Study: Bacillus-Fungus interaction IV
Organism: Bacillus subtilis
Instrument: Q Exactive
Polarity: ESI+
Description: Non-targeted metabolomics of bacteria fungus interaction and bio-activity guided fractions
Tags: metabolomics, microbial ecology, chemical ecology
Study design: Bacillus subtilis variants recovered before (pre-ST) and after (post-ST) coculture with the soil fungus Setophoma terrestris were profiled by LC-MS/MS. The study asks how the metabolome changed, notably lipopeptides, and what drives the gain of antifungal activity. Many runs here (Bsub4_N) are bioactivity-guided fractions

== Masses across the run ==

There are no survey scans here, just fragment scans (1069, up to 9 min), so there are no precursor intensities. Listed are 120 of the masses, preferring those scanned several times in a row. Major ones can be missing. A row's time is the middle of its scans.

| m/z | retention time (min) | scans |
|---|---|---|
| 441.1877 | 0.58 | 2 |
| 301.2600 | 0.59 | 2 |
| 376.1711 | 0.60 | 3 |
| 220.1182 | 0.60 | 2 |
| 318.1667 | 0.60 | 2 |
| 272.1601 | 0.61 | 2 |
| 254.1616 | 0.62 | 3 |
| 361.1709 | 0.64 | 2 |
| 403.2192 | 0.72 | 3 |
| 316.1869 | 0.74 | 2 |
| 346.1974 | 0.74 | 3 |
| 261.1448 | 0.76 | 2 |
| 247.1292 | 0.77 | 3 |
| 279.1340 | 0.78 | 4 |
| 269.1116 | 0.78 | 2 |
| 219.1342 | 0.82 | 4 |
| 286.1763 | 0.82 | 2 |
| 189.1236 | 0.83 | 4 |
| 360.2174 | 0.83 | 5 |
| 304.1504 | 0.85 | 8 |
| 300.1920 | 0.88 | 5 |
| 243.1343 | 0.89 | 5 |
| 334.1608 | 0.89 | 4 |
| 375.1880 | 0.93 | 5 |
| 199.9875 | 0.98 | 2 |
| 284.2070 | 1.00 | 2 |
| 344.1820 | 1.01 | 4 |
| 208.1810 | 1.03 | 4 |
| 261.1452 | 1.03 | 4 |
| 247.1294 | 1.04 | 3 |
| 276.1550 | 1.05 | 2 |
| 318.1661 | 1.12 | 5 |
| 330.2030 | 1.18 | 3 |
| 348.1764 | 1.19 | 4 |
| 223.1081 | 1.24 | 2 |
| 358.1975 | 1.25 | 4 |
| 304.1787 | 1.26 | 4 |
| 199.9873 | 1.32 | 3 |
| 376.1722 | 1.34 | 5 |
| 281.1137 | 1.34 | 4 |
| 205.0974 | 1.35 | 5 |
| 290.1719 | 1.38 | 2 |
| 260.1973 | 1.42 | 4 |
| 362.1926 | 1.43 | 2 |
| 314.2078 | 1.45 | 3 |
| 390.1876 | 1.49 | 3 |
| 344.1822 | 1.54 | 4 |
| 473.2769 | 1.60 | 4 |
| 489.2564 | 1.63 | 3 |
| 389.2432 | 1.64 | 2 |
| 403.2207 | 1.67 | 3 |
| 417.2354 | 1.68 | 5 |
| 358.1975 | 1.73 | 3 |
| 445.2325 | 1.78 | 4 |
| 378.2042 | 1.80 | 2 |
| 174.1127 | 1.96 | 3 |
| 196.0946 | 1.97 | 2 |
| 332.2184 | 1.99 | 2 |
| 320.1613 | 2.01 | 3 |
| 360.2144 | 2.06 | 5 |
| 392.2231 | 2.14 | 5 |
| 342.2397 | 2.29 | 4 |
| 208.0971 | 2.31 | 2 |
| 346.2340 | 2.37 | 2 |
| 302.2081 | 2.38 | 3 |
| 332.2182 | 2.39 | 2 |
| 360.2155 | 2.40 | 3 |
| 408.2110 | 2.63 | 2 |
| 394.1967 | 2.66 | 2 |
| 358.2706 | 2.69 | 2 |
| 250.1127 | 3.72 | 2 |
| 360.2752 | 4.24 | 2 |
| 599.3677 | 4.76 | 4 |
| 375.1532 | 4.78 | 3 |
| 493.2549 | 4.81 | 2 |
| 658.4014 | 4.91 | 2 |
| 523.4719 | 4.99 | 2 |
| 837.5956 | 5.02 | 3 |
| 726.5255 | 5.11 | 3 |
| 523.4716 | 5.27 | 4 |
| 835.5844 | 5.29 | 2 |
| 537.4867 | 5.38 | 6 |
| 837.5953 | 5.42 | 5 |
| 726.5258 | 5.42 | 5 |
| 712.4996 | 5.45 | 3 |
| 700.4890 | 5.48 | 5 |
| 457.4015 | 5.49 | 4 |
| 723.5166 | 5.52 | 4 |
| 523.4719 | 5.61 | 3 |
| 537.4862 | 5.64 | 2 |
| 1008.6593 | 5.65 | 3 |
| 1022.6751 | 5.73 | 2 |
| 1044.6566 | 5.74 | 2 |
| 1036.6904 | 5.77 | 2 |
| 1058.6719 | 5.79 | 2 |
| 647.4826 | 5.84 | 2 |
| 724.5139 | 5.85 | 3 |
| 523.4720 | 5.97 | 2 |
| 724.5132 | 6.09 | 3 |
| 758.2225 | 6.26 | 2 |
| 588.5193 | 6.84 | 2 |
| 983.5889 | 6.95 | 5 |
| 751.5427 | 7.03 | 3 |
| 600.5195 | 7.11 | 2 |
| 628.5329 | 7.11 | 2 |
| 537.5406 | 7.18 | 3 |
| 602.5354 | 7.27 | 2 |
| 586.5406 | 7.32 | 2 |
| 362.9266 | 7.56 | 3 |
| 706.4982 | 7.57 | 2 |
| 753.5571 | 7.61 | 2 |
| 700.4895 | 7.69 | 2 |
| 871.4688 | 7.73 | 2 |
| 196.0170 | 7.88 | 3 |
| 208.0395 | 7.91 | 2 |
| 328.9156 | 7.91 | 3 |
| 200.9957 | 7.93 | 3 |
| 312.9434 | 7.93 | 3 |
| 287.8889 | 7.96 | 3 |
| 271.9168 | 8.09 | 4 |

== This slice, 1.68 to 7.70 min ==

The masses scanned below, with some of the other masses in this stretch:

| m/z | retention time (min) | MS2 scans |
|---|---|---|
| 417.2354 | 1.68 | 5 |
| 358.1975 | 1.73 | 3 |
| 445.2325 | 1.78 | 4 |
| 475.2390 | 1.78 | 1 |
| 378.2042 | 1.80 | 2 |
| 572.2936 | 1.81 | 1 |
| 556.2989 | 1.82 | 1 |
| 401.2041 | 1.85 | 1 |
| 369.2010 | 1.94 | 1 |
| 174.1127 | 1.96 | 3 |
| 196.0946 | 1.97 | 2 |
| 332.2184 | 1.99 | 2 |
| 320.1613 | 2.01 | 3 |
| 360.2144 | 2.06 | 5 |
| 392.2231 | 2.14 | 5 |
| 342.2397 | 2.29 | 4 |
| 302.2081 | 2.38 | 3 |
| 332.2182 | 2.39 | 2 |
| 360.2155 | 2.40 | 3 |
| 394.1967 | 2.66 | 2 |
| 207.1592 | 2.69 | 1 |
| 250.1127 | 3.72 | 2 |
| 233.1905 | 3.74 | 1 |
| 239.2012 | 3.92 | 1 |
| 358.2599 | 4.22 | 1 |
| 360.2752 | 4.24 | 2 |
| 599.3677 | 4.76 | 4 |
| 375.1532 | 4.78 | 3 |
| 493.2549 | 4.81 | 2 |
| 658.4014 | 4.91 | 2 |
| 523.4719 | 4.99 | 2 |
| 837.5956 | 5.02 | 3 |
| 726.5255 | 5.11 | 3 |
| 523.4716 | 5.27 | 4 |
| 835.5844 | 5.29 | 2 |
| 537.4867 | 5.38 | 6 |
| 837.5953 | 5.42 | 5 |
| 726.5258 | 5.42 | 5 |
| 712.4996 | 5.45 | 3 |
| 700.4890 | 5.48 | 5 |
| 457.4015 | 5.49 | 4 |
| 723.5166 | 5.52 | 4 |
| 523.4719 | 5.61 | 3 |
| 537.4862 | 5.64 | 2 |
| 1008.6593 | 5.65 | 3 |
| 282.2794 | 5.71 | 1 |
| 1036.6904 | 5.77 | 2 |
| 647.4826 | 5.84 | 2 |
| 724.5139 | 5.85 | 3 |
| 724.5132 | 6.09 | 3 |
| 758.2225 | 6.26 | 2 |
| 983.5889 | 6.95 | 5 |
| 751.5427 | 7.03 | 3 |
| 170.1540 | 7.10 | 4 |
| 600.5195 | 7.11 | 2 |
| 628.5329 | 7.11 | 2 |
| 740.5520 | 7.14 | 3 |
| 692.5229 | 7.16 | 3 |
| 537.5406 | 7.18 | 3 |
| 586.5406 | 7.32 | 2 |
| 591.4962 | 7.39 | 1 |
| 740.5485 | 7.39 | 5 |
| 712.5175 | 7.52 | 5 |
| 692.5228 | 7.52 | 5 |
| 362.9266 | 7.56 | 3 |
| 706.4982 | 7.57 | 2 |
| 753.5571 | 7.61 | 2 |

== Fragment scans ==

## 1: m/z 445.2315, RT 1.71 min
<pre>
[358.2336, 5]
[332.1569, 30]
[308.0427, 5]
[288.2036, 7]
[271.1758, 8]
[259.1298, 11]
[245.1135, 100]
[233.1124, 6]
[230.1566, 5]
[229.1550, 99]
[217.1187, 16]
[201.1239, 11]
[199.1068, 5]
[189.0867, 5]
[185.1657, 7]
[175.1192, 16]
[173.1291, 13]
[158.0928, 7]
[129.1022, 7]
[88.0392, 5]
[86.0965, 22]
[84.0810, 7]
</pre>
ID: Low-mass fragments fit 86.0965 C5H12N+, 84.0810 C5H10N+. No formula scored well. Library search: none.

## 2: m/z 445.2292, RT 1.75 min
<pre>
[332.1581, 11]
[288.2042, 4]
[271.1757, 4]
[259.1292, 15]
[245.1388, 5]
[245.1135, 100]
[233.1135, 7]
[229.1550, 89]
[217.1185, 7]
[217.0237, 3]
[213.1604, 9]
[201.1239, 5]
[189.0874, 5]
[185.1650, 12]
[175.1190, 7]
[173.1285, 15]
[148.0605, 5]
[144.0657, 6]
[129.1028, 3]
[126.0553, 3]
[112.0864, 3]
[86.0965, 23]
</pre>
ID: Low-mass fragments fit 144.0657 C6H10NO3+, 86.0965 C5H12N+. Candidate ion formulas, none certain: C19H33N4O8+, score 0.21. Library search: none.

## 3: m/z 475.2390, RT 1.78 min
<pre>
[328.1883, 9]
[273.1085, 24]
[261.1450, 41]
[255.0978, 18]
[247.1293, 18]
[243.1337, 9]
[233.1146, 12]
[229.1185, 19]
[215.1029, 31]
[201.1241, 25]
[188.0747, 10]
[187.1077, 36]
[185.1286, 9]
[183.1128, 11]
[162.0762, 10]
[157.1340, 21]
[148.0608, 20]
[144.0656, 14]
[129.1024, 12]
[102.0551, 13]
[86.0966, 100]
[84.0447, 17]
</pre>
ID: Ion C20H35N4O9+, likely [M+H]+ of C20H34N4O9; structure open.
Peaks:
84.0447 = C4H6NO+
86.0966 = C5H12N+
102.0551 = C4H8NO2+
129.1024 = C6H13N2O+
144.0656 = C6H10NO3+
148.0608 = C5H10NO4+
157.1340 = C8H17N2O+
162.0762 = C6H12NO4+
183.1128 = C9H15N2O2+
185.1286 = C9H17N2O2+
187.1077 = C8H15N2O3+
201.1241 = C9H17N2O3+
215.1029 = C9H15N2O4+
229.1185 = C10H17N2O4+
233.1146 = C9H17N2O5+
243.1337 = C11H19N2O4+
247.1293 = C10H19N2O5+
255.0978 = C11H15N2O5+
261.1450 = C11H21N2O5+
273.1085 = C11H17N2O6+

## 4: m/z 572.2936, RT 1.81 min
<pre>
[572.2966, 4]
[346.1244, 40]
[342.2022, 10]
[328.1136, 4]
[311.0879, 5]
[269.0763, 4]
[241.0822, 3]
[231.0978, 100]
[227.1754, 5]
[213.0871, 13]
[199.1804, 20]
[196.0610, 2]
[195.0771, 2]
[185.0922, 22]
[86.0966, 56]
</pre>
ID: Ion C25H42N5O10+, likely [M+H]+ of C25H41N5O10; structure open.
Peaks:
86.0966 = C5H12N+
185.0922 = C8H13N2O3+
199.1804 = C11H23N2O+
213.0871 = C9H13N2O4+
227.1754 = C12H23N2O2+
231.0978 = C9H15N2O5+
269.0763 = C11H13N2O6+
311.0879 = C13H15N2O7+
328.1136 = C13H18N3O7+
342.2022 = C16H28N3O5+
346.1244 = C13H20N3O8+
572.2966 = precursor

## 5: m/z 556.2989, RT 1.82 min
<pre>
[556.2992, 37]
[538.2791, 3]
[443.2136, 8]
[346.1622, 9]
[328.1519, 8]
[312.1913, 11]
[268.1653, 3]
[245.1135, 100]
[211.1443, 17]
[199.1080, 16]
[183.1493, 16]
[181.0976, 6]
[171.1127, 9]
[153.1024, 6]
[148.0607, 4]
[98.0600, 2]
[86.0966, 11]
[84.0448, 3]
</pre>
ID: Ion C25H42N5O9+, likely [M+H]+ of C25H41N5O9; structure open.
Peaks:
86.0966 = C5H12N+
148.0607 = C5H10NO4+
153.1024 = C8H13N2O+
171.1127 = C8H15N2O2+
181.0976 = C9H13N2O2+
183.1493 = C10H19N2O+
199.1080 = C9H15N2O3+
211.1443 = C11H19N2O2+
245.1135 = C10H17N2O5+
312.1913 = C15H26N3O4+
346.1622 = C14H24N3O7+
443.2136 = C19H31N4O8+
556.2992 = precursor

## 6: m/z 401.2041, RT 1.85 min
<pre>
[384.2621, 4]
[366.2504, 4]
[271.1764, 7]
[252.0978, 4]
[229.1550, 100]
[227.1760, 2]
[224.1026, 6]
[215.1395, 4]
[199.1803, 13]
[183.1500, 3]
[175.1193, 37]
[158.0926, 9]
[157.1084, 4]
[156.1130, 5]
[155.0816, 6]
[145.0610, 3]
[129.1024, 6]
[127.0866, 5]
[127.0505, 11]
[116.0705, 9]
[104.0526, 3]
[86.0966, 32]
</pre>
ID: Ion C17H29N4O7+, likely [M+H]+ of C17H28N4O7; structure open.
Peaks:
86.0966 = C5H12N+
116.0705 = C5H10NO2+
127.0505 = C5H7N2O2+
127.0866 = C6H11N2O+
129.1024 = C6H13N2O+
155.0816 = C7H11N2O2+
156.1130 = C7H14N3O+
158.0926 = C6H12N3O2+
175.1193 = C6H15N4O2+
199.1803 = C11H23N2O+
224.1026 = C10H14N3O3+
229.1550 = C11H21N2O3+
271.1764 = C12H23N4O3+

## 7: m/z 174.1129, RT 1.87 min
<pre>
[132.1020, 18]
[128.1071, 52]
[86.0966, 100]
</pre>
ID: Tentatively N-acetyl-l-leucine, CC(=O)NC(CC(C)C)C(=O)O or a related isomer (C8H15NO3, [M+H]+).
Peaks:
86.0966 = C5H12N+ loss of C3H4O3
128.1071 = C7H14NO+ loss of CH2O2
132.1020 = C6H14NO2+ loss of C2H2O

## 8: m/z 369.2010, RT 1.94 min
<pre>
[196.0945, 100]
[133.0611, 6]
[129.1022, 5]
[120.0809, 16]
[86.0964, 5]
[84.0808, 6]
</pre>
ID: Appears at about the same time as scan 7, and the two masses fit one molecule, C8H15NO3, as [M+H]+ there and [2M+Na]+ here. The ion is then C16H30N2NaO6+.
Peaks:
84.0808 = C5H10N+
86.0964 = C5H12N+
120.0809 = C8H10N+
129.1022 = C6H13N2O+
133.0611 = C4H9N2O3+
196.0945 = C8H15NNaO3+

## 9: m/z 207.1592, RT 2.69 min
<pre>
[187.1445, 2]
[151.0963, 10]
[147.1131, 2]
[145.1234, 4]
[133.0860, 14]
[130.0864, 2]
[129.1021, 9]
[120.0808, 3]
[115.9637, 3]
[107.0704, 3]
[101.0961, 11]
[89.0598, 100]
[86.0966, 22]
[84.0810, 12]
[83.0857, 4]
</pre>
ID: Precursor loses C4H8 to 151.0963. Low-mass fragments fit 133.0860 C6H13O3+, 101.0961 C6H13O+, 89.0598 C4H9O2+, 86.0966 C5H12N+, 84.0810 C5H10N+. No formula scored well. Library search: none.

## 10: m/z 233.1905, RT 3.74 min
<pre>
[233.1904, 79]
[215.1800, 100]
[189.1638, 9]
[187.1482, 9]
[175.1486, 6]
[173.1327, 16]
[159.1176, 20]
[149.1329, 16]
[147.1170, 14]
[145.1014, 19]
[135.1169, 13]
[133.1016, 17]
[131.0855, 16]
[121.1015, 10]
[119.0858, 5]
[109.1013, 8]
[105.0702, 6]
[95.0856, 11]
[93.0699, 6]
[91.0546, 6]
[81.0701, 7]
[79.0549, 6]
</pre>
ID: Composition C16H25O+; not identified further.
Peaks:
79.0549 = C6H7+
81.0701 = C6H9+
91.0546 = C7H7+
93.0699 = C7H9+
95.0856 = C7H11+
105.0702 = C8H9+
109.1013 = C8H13+
119.0858 = C9H11+
121.1015 = C9H13+
131.0855 = C10H11+
133.1016 = C10H13+
135.1169 = C10H15+ loss of C6H10O
145.1014 = C11H13+ loss of C5H12O
147.1170 = C11H15+ loss of C5H10O
149.1329 = C11H17+ loss of C5H8O
159.1176 = C12H15+ loss of C4H10O
173.1327 = C13H17+ loss of C3H8O
175.1486 = C13H19+ loss of C3H6O
187.1482 = C14H19+ loss of C2H6O
189.1638 = C14H21+ loss of C2H4O
215.1800 = C16H23+ loss of H2O
233.1904 = precursor

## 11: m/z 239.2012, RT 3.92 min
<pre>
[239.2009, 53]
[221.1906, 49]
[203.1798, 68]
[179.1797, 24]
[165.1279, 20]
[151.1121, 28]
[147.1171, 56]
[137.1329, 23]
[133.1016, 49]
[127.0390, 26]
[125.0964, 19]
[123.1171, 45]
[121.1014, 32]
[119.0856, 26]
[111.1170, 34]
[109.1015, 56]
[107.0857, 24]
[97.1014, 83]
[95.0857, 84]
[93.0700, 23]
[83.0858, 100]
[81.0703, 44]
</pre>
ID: Composition C15H27O2+; not identified further.
Peaks:
81.0703 = C6H9+
83.0858 = C6H11+
93.0700 = C7H9+
95.0857 = C7H11+
97.1014 = C7H13+
107.0857 = C8H11+
109.1015 = C8H13+
111.1170 = C8H15+
119.0856 = C9H11+
121.1014 = C9H13+
123.1171 = C9H15+
125.0964 = C8H13O+
137.1329 = C10H17+
151.1121 = C10H15O+ loss of C5H12O
165.1279 = C11H17O+ loss of C4H10O
179.1797 = C13H23+ loss of C2H4O2
203.1798 = C15H23+ loss of 2 H2O
221.1906 = C15H25O+ loss of H2O
239.2009 = precursor

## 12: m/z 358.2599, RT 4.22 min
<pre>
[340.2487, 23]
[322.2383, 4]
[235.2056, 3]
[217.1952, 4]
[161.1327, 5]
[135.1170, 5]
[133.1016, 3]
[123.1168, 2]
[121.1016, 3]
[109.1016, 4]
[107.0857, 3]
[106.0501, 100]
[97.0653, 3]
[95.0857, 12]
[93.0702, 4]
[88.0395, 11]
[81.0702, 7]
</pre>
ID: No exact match. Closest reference: FA 15:1 amide of serine ([M+H]+ 328.2482), shifted by +30.0106 (+CH2O). Formula C19H35NO5, [M+H]+. Treat the relationship as a lead only.
Peaks:
81.0702 = C6H9+
88.0395 = C3H6NO2+
93.0702 = C7H9+
95.0857 = C7H11+
97.0653 = C6H9O+
106.0501 = C3H8NO3+
107.0857 = C8H11+
109.1016 = C8H13+
121.1016 = C9H13+
123.1168 = C9H15+
135.1170 = C10H15+
235.2056 = C16H27O+
340.2487 = C19H34NO4+ loss of H2O

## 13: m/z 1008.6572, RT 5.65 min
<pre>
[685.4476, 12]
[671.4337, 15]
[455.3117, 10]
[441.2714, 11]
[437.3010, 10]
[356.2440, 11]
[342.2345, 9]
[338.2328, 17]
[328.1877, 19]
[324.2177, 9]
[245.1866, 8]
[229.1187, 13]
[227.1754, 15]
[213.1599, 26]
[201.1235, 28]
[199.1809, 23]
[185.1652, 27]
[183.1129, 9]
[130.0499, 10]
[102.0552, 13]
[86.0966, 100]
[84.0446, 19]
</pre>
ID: Tentative: Surfactin A (C51H89N7O13, [M+H]+), CC(C)CCCCCCCC1CC(=O)NC(CCC(=O)O)C(=O)NC(CC(C)C)C(=O)NC(CC(C)C)C(=O)NC(C(C)C)C(=O)NC(CC(=O)O)C(=O)NC(CC(C)C)C(=O)NC(CC(C)C)C(=O)O1, or a close isomer.
Peaks:
84.0446 = C4H6NO+
86.0966 = C5H12N+
102.0552 = C4H8NO2+
130.0499 = C5H8NO3+
183.1129 = C9H15N2O2+
185.1652 = C10H21N2O+
199.1809 = C11H23N2O+
201.1235 = C9H17N2O3+
213.1599 = C11H21N2O2+
227.1754 = C12H23N2O2+
229.1187 = C10H17N2O4+
245.1866 = C12H25N2O3+
342.2345 = C12H32N5O6+

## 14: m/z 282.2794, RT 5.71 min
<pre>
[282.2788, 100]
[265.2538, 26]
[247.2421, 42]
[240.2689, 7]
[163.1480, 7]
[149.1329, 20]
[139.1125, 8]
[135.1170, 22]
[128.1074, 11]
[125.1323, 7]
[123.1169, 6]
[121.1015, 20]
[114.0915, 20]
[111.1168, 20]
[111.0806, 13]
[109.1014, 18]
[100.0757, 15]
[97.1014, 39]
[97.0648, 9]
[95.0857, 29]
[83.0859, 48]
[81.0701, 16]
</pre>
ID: Composition C18H36NO+; not identified further. Class: Fatty Acyls. Possibly formed in the source.
Peaks:
81.0701 = C6H9+
83.0859 = C6H11+
95.0857 = C7H11+
97.0648 = C6H9O+
97.1014 = C7H13+
100.0757 = C5H10NO+
109.1014 = C8H13+
111.0806 = C7H11O+
111.1168 = C8H15+
114.0915 = C6H12NO+
121.1015 = C9H13+
123.1169 = C9H15+
125.1323 = C9H17+
128.1074 = C7H14NO+
135.1170 = C10H15+
139.1125 = C9H15O+
149.1329 = C11H17+
240.2689 = C16H34N+ loss of C2H2O
247.2421 = C18H31+ loss of H2O + NH3
265.2538 = C18H33O+ loss of NH3
282.2788 = precursor

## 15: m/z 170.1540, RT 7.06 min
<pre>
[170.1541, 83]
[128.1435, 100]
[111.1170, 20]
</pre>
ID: Ion C10H20NO+, likely [M+H]+ of C10H19NO; structure open.
Peaks:
111.1170 = C8H15+ loss of C2H5NO
128.1435 = C8H18N+ loss of C2H2O
170.1541 = precursor

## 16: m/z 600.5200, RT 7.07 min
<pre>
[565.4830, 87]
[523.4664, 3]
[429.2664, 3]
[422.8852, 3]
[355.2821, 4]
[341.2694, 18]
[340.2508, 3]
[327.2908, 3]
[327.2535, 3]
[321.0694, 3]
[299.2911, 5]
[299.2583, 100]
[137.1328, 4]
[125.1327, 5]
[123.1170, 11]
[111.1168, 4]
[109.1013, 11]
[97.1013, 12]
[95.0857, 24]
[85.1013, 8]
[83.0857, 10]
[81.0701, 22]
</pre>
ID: Ion C35H70NO6+, likely [M+NH4]+ of C35H66O6; structure open.
Peaks:
81.0701 = C6H9+
83.0857 = C6H11+
85.1013 = C6H13+
95.0857 = C7H11+
97.1013 = C7H13+
109.1013 = C8H13+
111.1168 = C8H15+
123.1170 = C9H15+
125.1327 = C9H17+
137.1328 = C10H17+
299.2583 = C18H35O3+
341.2694 = C20H37O4+
565.4830 = C35H65O5+ loss of H2O + NH3

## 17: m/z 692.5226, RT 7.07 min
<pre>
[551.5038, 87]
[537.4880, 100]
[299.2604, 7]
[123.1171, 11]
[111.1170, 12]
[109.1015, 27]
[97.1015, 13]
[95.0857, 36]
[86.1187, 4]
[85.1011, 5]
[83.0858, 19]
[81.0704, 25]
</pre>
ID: [M+H]+ of PE 32:0, C37H74NO8P (rule-based lipid annotation).
Peaks:
81.0704 = C6H9+
83.0858 = C6H11+
85.1011 = C6H13+
95.0857 = C7H11+
97.1015 = C7H13+
109.1015 = C8H13+
111.1170 = C8H15+
123.1171 = C9H15+
537.4880 = C34H65O4+
551.5038 = C35H67O4+

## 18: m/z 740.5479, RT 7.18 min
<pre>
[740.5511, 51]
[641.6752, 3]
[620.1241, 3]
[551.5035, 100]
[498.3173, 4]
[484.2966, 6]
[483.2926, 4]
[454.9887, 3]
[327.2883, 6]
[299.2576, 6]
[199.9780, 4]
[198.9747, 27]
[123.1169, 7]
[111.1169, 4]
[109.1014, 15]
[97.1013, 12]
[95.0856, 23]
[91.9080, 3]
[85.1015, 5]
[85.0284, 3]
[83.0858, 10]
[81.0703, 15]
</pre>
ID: The ion is best explained as C38H79NO10P+.
Peaks:
81.0703 = C6H9+
83.0858 = C6H11+
85.1015 = C6H13+
95.0856 = C7H11+
97.1013 = C7H13+
109.1014 = C8H13+
123.1169 = C9H15+
299.2576 = C18H35O3+
327.2883 = C20H39O3+
551.5035 = C35H67O4+
740.5511 = precursor

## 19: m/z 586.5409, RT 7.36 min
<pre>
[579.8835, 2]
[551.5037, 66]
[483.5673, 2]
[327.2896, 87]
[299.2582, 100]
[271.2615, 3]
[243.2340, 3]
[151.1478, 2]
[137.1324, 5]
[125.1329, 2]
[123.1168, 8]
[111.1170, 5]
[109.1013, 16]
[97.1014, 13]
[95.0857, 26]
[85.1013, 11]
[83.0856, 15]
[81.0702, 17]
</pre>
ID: Level 3: DG 15:0_17:0 | C35H68O5 | [M+NH4]+.
Peaks:
81.0702 = C6H9+
83.0856 = C6H11+
85.1013 = C6H13+
95.0857 = C7H11+
97.1014 = C7H13+
109.1013 = C8H13+
111.1170 = C8H15+
123.1168 = C9H15+
137.1324 = C10H17+
299.2582 = C18H35O3+
327.2896 = C20H39O3+
551.5037 = C35H67O4+ loss of H2O + NH3

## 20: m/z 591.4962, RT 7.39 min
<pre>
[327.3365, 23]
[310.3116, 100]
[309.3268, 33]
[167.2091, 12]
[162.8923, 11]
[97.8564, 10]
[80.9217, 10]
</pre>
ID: Elutes with scan 19, and together they fit one molecule, C35H68O5, as [M+NH4]+ there and [M+Na]+ here. The ion is then C35H68NaO5+.

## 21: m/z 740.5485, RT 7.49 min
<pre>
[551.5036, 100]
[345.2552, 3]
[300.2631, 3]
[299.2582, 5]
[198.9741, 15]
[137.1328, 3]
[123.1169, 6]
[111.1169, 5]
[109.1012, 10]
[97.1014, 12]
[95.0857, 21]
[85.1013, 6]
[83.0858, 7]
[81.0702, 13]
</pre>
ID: Lipid: PG 32:0 (C38H75O10P, [M+NH4]+).
Peaks:
81.0702 = C6H9+
83.0858 = C6H11+
85.1013 = C6H13+
95.0857 = C7H11+
97.1014 = C7H13+
109.1012 = C8H13+
111.1169 = C8H15+
123.1169 = C9H15+
299.2582 = C18H35O3+
551.5036 = C35H67O4+

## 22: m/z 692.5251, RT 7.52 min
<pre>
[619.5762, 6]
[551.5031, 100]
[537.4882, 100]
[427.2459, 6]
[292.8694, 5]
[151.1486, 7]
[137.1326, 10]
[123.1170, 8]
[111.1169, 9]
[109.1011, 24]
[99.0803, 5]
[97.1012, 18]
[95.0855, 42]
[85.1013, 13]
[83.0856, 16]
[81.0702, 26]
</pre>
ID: PE 32:0, C37H74NO8P, [M+H]+; phosphatidylethanolamine by its class-specific fragments.
Peaks:
81.0702 = C6H9+
83.0856 = C6H11+
85.1013 = C6H13+
95.0855 = C7H11+
97.1012 = C7H13+
99.0803 = C6H11O+
109.1011 = C8H13+
111.1169 = C8H15+
123.1170 = C9H15+
137.1326 = C10H17+
151.1486 = C11H19+
427.2459 = C19H40O8P+
537.4882 = C34H65O4+
551.5031 = C35H67O4+

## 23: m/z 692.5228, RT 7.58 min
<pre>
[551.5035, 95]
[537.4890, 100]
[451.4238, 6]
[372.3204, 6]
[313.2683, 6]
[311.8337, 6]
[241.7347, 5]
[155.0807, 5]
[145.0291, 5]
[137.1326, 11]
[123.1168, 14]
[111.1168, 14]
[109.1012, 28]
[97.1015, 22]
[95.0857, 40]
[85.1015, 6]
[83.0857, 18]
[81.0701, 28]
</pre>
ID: PE 32:0, C37H74NO8P, [M+H]+; phosphatidylethanolamine by its class-specific fragments. Sum composition; the individual chains are not resolved.
Peaks:
81.0701 = C6H9+
83.0857 = C6H11+
85.1015 = C6H13+
95.0857 = C7H11+
97.1015 = C7H13+
109.1012 = C8H13+
111.1168 = C8H15+
123.1168 = C9H15+
137.1326 = C10H17+
145.0291 = C9H5O2+
537.4890 = C34H65O4+
551.5035 = C35H67O4+

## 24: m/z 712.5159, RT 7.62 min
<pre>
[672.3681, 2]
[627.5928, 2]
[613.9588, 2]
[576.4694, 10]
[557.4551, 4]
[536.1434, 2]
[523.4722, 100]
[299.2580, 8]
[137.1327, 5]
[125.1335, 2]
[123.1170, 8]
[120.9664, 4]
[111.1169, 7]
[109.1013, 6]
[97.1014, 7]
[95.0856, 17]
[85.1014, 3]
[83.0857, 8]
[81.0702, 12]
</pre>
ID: Fragments are those of a phosphatidylglycerol (or its isomer BMP). Mass fits PG 30:0, C36H71O10P, as [M+NH4]+. Sum composition; the individual chains are not resolved.
Peaks:
81.0702 = C6H9+
83.0857 = C6H11+
95.0856 = C7H11+
97.1014 = C7H13+
109.1013 = C8H13+
111.1169 = C8H15+
123.1170 = C9H15+
137.1327 = C10H17+
299.2580 = C18H35O3+
523.4722 = C33H63O4+

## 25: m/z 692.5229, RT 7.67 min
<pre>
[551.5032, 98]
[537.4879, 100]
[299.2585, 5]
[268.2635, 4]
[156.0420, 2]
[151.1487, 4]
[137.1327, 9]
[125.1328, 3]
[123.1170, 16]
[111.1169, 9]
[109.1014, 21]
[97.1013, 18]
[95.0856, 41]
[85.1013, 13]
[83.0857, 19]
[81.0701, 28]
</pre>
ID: [M+H]+ of PE 32:0, C37H74NO8P (rule-based lipid annotation).
Peaks:
81.0701 = C6H9+
83.0857 = C6H11+
85.1013 = C6H13+
95.0856 = C7H11+
97.1013 = C7H13+
109.1014 = C8H13+
111.1169 = C8H15+
123.1170 = C9H15+
137.1327 = C10H17+
268.2635 = C17H34NO+
299.2585 = C18H35O3+
537.4879 = C34H65O4+
551.5032 = C35H67O4+

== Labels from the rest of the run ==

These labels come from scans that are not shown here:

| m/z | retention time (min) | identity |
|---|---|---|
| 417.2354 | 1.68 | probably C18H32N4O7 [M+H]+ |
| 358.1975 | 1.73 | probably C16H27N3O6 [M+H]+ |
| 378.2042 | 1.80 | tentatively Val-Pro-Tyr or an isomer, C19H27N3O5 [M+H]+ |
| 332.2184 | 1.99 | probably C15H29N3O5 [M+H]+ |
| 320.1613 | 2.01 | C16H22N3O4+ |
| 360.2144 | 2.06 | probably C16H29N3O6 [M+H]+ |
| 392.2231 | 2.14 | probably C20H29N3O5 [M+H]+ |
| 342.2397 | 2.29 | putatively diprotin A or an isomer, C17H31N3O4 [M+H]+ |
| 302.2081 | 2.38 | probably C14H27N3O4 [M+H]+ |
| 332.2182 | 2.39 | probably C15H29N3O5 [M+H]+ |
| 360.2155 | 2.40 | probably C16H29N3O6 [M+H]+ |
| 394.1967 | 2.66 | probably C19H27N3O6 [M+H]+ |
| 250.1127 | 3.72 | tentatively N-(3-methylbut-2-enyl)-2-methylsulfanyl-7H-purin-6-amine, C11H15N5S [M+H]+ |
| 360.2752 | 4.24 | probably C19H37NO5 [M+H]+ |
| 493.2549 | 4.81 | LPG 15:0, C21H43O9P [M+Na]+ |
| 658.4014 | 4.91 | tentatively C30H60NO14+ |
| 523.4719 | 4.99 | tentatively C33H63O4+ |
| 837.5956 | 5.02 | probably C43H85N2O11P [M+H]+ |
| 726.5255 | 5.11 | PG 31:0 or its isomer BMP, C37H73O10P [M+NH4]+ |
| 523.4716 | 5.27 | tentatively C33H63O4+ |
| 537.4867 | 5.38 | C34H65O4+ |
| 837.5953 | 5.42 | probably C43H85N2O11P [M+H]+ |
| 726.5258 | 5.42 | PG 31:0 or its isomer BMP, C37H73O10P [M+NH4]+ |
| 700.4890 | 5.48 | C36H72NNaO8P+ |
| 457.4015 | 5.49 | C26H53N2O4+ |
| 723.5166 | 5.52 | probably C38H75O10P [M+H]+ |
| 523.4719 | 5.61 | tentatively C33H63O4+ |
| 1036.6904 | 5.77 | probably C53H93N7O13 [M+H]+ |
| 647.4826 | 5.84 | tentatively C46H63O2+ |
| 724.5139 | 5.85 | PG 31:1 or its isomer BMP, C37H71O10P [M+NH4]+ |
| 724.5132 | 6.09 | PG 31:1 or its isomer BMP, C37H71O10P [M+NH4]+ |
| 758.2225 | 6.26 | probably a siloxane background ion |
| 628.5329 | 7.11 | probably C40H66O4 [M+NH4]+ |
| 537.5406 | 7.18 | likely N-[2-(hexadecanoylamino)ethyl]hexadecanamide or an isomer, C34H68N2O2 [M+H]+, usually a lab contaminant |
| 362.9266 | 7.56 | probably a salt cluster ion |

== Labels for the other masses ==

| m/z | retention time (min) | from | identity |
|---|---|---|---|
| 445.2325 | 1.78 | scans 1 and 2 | unassigned |
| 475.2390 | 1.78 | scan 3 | probably C20H34N4O9 [M+H]+ |
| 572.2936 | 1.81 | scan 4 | probably C25H41N5O10 [M+H]+ |
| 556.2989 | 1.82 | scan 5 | probably C25H41N5O9 [M+H]+ |
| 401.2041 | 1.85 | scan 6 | probably C17H28N4O7 [M+H]+ |
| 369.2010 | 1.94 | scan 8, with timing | probably [2M+Na]+ of the molecule that gives 174.1127 (tentatively N-acetyl-l-leucine or an isomer) |
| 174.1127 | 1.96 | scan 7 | tentatively N-acetyl-l-leucine or an isomer, C8H15NO3 [M+H]+ |
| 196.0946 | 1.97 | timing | probably [M+Na]+ of the molecule that gives 174.1127 (tentatively N-acetyl-l-leucine or an isomer) |
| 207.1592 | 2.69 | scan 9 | unassigned |
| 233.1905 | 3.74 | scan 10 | C16H25O+ |
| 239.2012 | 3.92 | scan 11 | C15H27O2+ |
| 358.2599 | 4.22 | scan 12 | probably C19H35NO5 [M+H]+ |
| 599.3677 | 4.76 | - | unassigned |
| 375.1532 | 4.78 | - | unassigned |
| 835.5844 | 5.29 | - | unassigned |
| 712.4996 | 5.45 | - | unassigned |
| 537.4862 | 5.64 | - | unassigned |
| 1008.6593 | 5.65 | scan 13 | tentatively Surfactin A or an isomer, C51H89N7O13 [M+H]+ |
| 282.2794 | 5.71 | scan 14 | C18H36NO+ |
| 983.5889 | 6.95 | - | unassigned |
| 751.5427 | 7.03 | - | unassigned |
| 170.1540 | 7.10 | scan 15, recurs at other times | probably C10H19NO [M+H]+ (perhaps background, or a peak's tail) |
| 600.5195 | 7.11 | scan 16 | probably C35H66O6 [M+NH4]+ |
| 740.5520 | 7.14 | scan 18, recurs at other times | C38H79NO10P+ (perhaps background, or a peak's tail) |
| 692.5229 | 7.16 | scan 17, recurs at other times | PE 32:0, C37H74NO8P [M+H]+ (perhaps background, or a peak's tail) |
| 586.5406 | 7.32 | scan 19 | DG 15:0_17:0, C35H68O5 [M+NH4]+ |
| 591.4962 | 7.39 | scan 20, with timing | probably [M+Na]+ of the molecule that gives 586.5406 (DG 15:0_17:0) |
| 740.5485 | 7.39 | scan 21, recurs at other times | PG 32:0 or its isomer BMP, C38H75O10P [M+NH4]+ (perhaps background, or a peak's tail) |
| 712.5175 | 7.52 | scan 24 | PG 30:0 or its isomer BMP, C36H71O10P [M+NH4]+ |
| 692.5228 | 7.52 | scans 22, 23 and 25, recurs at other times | PE 32:0, C37H74NO8P [M+H]+ (perhaps background, or a peak's tail) |
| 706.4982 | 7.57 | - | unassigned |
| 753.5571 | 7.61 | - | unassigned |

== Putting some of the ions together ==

- At 1.96 min, 3 masses probably come from one molecule, tentatively N-acetyl-l-leucine or an isomer (C8H15NO3): 174.1127 [M+H]+, 196.0946 [M+Na]+ and 369.2010 [2M+Na]+.
- At 7.32 min, 2 masses probably come from one molecule, DG 15:0_17:0 (C35H68O5): 586.5406 [M+NH4]+ and 591.4962 [M+Na]+.